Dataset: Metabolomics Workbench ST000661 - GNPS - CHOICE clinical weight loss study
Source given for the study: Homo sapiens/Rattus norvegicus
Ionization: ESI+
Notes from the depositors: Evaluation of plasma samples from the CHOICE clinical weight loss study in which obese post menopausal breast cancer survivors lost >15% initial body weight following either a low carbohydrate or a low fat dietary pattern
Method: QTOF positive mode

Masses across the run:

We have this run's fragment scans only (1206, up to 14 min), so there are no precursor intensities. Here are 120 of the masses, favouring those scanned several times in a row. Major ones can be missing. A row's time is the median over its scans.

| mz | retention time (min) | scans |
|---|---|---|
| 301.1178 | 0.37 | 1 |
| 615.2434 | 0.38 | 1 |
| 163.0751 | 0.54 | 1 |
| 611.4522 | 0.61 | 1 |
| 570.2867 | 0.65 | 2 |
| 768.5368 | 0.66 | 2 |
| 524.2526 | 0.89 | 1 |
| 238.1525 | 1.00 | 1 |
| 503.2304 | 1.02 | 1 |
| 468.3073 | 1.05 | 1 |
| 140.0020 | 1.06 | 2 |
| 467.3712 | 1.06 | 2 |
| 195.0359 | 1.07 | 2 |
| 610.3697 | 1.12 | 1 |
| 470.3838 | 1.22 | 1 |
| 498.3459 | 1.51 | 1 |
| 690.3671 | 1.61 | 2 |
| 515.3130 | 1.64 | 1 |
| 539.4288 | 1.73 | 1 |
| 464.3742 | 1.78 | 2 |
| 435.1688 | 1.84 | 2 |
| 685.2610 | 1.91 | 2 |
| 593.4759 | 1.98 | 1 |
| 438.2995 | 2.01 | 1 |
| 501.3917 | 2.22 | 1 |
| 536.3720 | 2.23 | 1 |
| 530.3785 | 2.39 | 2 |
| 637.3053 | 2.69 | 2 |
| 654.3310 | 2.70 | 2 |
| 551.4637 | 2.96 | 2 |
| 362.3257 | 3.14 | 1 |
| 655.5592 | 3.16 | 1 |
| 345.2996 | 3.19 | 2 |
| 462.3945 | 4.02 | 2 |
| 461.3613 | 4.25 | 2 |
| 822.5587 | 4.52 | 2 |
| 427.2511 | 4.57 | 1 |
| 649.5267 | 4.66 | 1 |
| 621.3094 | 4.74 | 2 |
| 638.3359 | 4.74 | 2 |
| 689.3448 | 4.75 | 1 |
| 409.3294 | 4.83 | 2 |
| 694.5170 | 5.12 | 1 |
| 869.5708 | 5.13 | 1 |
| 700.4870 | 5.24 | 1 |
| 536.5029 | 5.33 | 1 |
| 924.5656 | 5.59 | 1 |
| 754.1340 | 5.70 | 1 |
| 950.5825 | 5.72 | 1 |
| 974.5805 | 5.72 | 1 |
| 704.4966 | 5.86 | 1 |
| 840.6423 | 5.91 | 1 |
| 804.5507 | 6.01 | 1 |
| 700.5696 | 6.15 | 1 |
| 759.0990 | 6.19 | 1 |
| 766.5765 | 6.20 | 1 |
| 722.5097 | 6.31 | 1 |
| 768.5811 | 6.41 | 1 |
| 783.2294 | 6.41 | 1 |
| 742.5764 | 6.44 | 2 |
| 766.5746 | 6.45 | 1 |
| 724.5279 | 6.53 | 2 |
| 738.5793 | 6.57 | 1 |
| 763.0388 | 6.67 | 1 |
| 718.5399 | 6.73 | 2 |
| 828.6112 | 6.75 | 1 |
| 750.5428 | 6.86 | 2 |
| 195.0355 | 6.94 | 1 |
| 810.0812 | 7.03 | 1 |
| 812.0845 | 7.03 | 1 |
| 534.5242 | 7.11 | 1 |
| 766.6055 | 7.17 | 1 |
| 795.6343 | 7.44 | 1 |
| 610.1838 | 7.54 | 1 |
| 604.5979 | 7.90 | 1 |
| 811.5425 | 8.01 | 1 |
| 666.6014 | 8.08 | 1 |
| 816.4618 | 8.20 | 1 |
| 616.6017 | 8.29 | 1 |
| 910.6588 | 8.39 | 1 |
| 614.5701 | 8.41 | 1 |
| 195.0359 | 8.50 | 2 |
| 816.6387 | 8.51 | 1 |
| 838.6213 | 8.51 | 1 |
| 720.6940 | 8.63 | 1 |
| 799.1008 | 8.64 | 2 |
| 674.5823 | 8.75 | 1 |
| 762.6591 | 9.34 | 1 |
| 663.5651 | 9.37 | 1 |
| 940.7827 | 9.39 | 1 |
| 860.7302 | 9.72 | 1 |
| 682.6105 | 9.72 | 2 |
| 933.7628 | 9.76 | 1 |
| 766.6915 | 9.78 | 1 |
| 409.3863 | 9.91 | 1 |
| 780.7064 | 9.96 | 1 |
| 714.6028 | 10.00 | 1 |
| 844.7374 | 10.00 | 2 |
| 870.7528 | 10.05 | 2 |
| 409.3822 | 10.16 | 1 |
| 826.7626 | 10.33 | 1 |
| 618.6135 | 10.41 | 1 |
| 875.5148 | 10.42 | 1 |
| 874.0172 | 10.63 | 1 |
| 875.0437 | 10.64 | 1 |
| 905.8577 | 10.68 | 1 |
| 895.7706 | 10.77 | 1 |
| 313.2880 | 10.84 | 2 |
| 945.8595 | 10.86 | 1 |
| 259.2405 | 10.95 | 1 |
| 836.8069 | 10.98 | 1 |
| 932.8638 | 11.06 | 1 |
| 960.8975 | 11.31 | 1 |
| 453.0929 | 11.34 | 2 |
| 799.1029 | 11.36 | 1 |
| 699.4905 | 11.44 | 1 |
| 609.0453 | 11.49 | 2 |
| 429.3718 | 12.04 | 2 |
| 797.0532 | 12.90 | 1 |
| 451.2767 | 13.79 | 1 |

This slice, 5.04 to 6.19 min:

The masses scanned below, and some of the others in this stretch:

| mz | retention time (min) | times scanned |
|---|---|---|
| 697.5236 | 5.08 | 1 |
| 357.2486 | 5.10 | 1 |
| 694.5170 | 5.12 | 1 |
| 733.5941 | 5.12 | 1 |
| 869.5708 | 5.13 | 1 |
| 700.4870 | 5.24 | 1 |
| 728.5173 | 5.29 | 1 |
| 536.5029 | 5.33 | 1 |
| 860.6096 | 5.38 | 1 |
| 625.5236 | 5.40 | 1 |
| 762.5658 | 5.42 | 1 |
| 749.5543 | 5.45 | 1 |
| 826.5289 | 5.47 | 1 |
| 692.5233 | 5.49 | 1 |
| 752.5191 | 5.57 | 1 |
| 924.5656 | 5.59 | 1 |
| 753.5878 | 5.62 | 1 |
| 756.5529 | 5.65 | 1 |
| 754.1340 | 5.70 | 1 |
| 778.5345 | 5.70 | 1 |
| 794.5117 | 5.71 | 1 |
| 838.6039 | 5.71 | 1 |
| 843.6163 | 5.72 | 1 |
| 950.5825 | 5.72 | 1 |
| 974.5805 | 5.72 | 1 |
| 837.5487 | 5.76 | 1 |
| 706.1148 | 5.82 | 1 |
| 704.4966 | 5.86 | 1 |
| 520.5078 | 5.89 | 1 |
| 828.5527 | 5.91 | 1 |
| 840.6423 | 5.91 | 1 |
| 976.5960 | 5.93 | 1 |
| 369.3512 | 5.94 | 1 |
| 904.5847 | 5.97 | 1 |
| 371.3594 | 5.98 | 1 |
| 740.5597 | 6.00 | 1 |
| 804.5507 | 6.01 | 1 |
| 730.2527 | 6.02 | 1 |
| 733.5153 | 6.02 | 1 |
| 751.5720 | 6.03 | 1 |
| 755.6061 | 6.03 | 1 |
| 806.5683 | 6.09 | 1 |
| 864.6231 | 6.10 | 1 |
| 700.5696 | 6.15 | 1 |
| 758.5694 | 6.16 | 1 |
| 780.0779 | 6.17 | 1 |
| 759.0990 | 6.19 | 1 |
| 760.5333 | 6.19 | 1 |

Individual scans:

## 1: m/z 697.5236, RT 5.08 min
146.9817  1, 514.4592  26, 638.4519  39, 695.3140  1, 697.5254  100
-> Lipid SM 32:1;O2 (C37H75N2O6P, [M+Na]+); chains and positions are not fixed.

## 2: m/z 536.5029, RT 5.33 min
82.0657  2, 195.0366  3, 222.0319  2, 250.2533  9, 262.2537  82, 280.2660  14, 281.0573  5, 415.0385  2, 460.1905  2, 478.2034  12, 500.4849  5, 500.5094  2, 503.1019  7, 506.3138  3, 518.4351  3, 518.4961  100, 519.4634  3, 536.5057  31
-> Ion C34H66NO3+, likely [M+H]+ of C34H65NO3; structure open. Class: Sphingolipids.

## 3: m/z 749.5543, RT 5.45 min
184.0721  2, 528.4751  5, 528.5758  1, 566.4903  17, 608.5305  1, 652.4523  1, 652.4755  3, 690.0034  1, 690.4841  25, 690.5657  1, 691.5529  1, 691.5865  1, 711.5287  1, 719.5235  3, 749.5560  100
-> Ion C41H79N2NaO6P+, likely [M+Na]+ of C41H79N2O6P; structure open. Class: Sphingolipids.

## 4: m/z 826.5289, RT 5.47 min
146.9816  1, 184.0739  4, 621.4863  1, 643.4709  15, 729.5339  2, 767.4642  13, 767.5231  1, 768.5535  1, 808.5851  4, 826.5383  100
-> Ion C46H78NNaO8P+, likely [M+Na]+ of C46H78NO8P; structure open. Class: Glycerophospholipids.

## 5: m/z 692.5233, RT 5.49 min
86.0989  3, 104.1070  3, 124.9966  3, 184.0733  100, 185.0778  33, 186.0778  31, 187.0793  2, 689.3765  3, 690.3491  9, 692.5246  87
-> Lipid: PC 29:0 (C37H74NO8P, [M+H]+).

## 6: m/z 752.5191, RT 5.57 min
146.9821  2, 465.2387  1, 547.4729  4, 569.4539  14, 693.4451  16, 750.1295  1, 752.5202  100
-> Ion C40H76NNaO8P+, likely [M+Na]+ of C40H76NO8P; structure open.

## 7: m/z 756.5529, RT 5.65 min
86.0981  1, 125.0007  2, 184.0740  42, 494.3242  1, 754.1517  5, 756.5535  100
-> Level 3: PC 34:3 | C42H78NO8P | [M+H]+.

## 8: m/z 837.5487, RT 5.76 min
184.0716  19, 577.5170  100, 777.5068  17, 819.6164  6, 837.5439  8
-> Ion formula probably C46H79NO10P+. The selected precursor is its M+1 isotope peak.

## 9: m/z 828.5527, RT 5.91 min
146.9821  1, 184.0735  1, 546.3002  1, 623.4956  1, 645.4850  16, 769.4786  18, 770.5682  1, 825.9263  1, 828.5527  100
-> Ion C46H80NNaO8P+, likely [M+Na]+ of C46H80NO8P; structure open. Class: Glycerophospholipids.

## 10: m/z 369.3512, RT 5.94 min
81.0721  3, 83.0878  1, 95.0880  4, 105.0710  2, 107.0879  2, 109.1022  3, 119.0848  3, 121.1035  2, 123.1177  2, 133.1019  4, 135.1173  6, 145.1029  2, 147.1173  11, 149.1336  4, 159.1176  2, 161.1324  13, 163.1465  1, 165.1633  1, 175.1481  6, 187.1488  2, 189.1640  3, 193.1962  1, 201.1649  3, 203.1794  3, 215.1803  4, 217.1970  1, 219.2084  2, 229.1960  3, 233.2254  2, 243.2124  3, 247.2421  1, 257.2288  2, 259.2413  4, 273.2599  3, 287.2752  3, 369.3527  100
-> Ion formula C27H45+; adduct and structure open. Class: Steroids and steroid derivatives.

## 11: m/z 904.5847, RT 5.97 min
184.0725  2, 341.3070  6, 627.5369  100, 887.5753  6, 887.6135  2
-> PI 38:4, C47H83O13P, [M+NH4]+; phosphatidylinositol by its class-specific fragments. Sum composition; the individual chains are not resolved.

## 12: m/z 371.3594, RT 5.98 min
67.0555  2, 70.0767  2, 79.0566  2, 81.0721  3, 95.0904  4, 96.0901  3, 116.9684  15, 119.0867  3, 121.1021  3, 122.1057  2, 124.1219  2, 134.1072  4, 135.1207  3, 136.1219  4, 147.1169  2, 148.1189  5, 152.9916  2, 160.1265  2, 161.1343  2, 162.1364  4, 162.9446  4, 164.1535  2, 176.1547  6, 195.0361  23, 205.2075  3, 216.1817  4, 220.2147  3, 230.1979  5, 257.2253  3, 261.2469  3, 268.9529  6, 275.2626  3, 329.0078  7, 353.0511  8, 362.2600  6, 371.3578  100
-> Fragments with one fitting formula: 147.1169 C11H15+, 121.1021 C9H13+, 119.0867 C9H11+.

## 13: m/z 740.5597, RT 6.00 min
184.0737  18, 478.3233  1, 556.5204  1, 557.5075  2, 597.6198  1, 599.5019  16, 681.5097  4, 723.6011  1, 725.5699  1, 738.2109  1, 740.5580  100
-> Lipid: PC O-34:4 (C42H78NO7P, [M+H]+). Only the total of carbons and double bonds is known.

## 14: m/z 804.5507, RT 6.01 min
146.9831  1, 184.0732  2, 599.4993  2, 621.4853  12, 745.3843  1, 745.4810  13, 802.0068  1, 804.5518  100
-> Ion C44H80NNaO8P+, likely [M+Na]+ of C44H80NO8P; structure open. Class: Glycerophospholipids.

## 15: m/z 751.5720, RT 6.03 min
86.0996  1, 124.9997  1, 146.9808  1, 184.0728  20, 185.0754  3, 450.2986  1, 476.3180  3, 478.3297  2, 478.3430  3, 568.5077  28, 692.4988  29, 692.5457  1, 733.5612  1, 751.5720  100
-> Lipid SM 36:2;O2 (C41H81N2O6P, [M+Na]+); chains and positions are not fixed.

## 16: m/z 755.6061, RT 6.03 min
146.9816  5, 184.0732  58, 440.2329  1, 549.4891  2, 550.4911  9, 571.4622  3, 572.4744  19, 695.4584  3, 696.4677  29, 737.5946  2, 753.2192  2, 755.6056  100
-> Ion C43H84N2O6P+, likely [M+H]+ of C43H83N2O6P; structure open. Class: Sphingolipids.

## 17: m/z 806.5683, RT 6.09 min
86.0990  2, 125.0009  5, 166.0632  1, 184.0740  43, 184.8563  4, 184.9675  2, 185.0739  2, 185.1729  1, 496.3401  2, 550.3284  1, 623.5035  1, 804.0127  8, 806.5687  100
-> Lipid: PC 38:6 (C46H80NO8P, [M+H]+).

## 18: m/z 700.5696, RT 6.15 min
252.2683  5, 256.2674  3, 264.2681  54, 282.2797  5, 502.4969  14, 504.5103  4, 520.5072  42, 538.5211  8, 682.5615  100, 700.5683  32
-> Lipid: HexCer 18:1;O2/16:0 (C40H77NO8, [M+H]+).

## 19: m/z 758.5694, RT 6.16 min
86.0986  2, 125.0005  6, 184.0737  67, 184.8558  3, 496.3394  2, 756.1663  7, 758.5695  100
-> Lipid: PC 34:2 (C42H80NO8P, [M+H]+). Sum composition; the individual chains are not resolved.

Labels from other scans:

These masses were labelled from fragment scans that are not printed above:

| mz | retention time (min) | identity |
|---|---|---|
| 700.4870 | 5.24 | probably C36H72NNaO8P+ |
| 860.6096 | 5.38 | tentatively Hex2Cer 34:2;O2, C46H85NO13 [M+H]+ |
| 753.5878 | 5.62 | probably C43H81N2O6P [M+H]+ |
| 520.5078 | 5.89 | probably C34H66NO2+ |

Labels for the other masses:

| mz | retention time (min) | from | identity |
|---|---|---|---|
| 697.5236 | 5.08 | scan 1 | SM 32:1;O2, C37H75N2O6P [M+Na]+ |
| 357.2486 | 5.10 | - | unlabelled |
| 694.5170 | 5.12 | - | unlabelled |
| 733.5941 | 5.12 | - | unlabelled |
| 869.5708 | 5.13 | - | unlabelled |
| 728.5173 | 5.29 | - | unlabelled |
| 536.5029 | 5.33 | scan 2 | probably C34H65NO3 [M+H]+ |
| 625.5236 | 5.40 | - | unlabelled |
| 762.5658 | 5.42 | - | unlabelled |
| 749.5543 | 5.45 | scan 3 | probably C41H79N2O6P [M+Na]+ |
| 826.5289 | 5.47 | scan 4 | probably C46H78NO8P [M+Na]+ |
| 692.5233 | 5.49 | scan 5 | PC 29:0, C37H74NO8P [M+H]+ |
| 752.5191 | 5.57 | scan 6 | probably C40H76NO8P [M+Na]+ |
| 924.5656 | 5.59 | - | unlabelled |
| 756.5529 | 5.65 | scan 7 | PC 34:3, C42H78NO8P [M+H]+ |
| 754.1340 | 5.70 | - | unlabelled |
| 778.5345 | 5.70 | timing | probably [M+Na]+ of the molecule that gives 756.5529 (PC 34:3) |
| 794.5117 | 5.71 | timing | probably [M+K]+ of the molecule that gives 756.5529 (PC 34:3) |
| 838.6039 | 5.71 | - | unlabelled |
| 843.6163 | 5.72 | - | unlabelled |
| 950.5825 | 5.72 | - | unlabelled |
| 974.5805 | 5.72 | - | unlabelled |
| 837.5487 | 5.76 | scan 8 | perhaps an isotope peak of C46H79NO10P+ |
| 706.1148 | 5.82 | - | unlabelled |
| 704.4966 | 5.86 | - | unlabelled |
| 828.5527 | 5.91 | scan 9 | probably C46H80NO8P [M+Na]+ |
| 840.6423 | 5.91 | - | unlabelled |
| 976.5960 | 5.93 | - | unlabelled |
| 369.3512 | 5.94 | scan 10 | C27H45+ |
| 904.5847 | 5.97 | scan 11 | PI 38:4, C47H83O13P [M+NH4]+ |
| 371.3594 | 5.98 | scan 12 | unlabelled |
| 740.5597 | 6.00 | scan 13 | PC O-34:4, C42H78NO7P [M+H]+ |
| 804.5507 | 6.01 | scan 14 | probably C44H80NO8P [M+Na]+ |
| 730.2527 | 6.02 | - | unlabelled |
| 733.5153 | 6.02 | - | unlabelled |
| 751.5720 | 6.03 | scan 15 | SM 36:2;O2, C41H81N2O6P [M+Na]+ |
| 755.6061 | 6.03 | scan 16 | probably C43H83N2O6P [M+H]+ |
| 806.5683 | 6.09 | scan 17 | PC 38:6, C46H80NO8P [M+H]+ |
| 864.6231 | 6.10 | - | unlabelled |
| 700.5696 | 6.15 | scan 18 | HexCer 18:1;O2/16:0, C40H77NO8 [M+H]+ |
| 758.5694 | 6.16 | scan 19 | PC 34:2, C42H80NO8P [M+H]+ |
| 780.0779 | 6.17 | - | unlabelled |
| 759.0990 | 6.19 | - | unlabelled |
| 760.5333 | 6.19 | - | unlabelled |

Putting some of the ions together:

- At 5.65 min, 3 masses probably come from one molecule, PC 34:3 (C42H78NO8P): 756.5529 [M+H]+, 778.5345 [M+Na]+ and 794.5117 [M+K]+.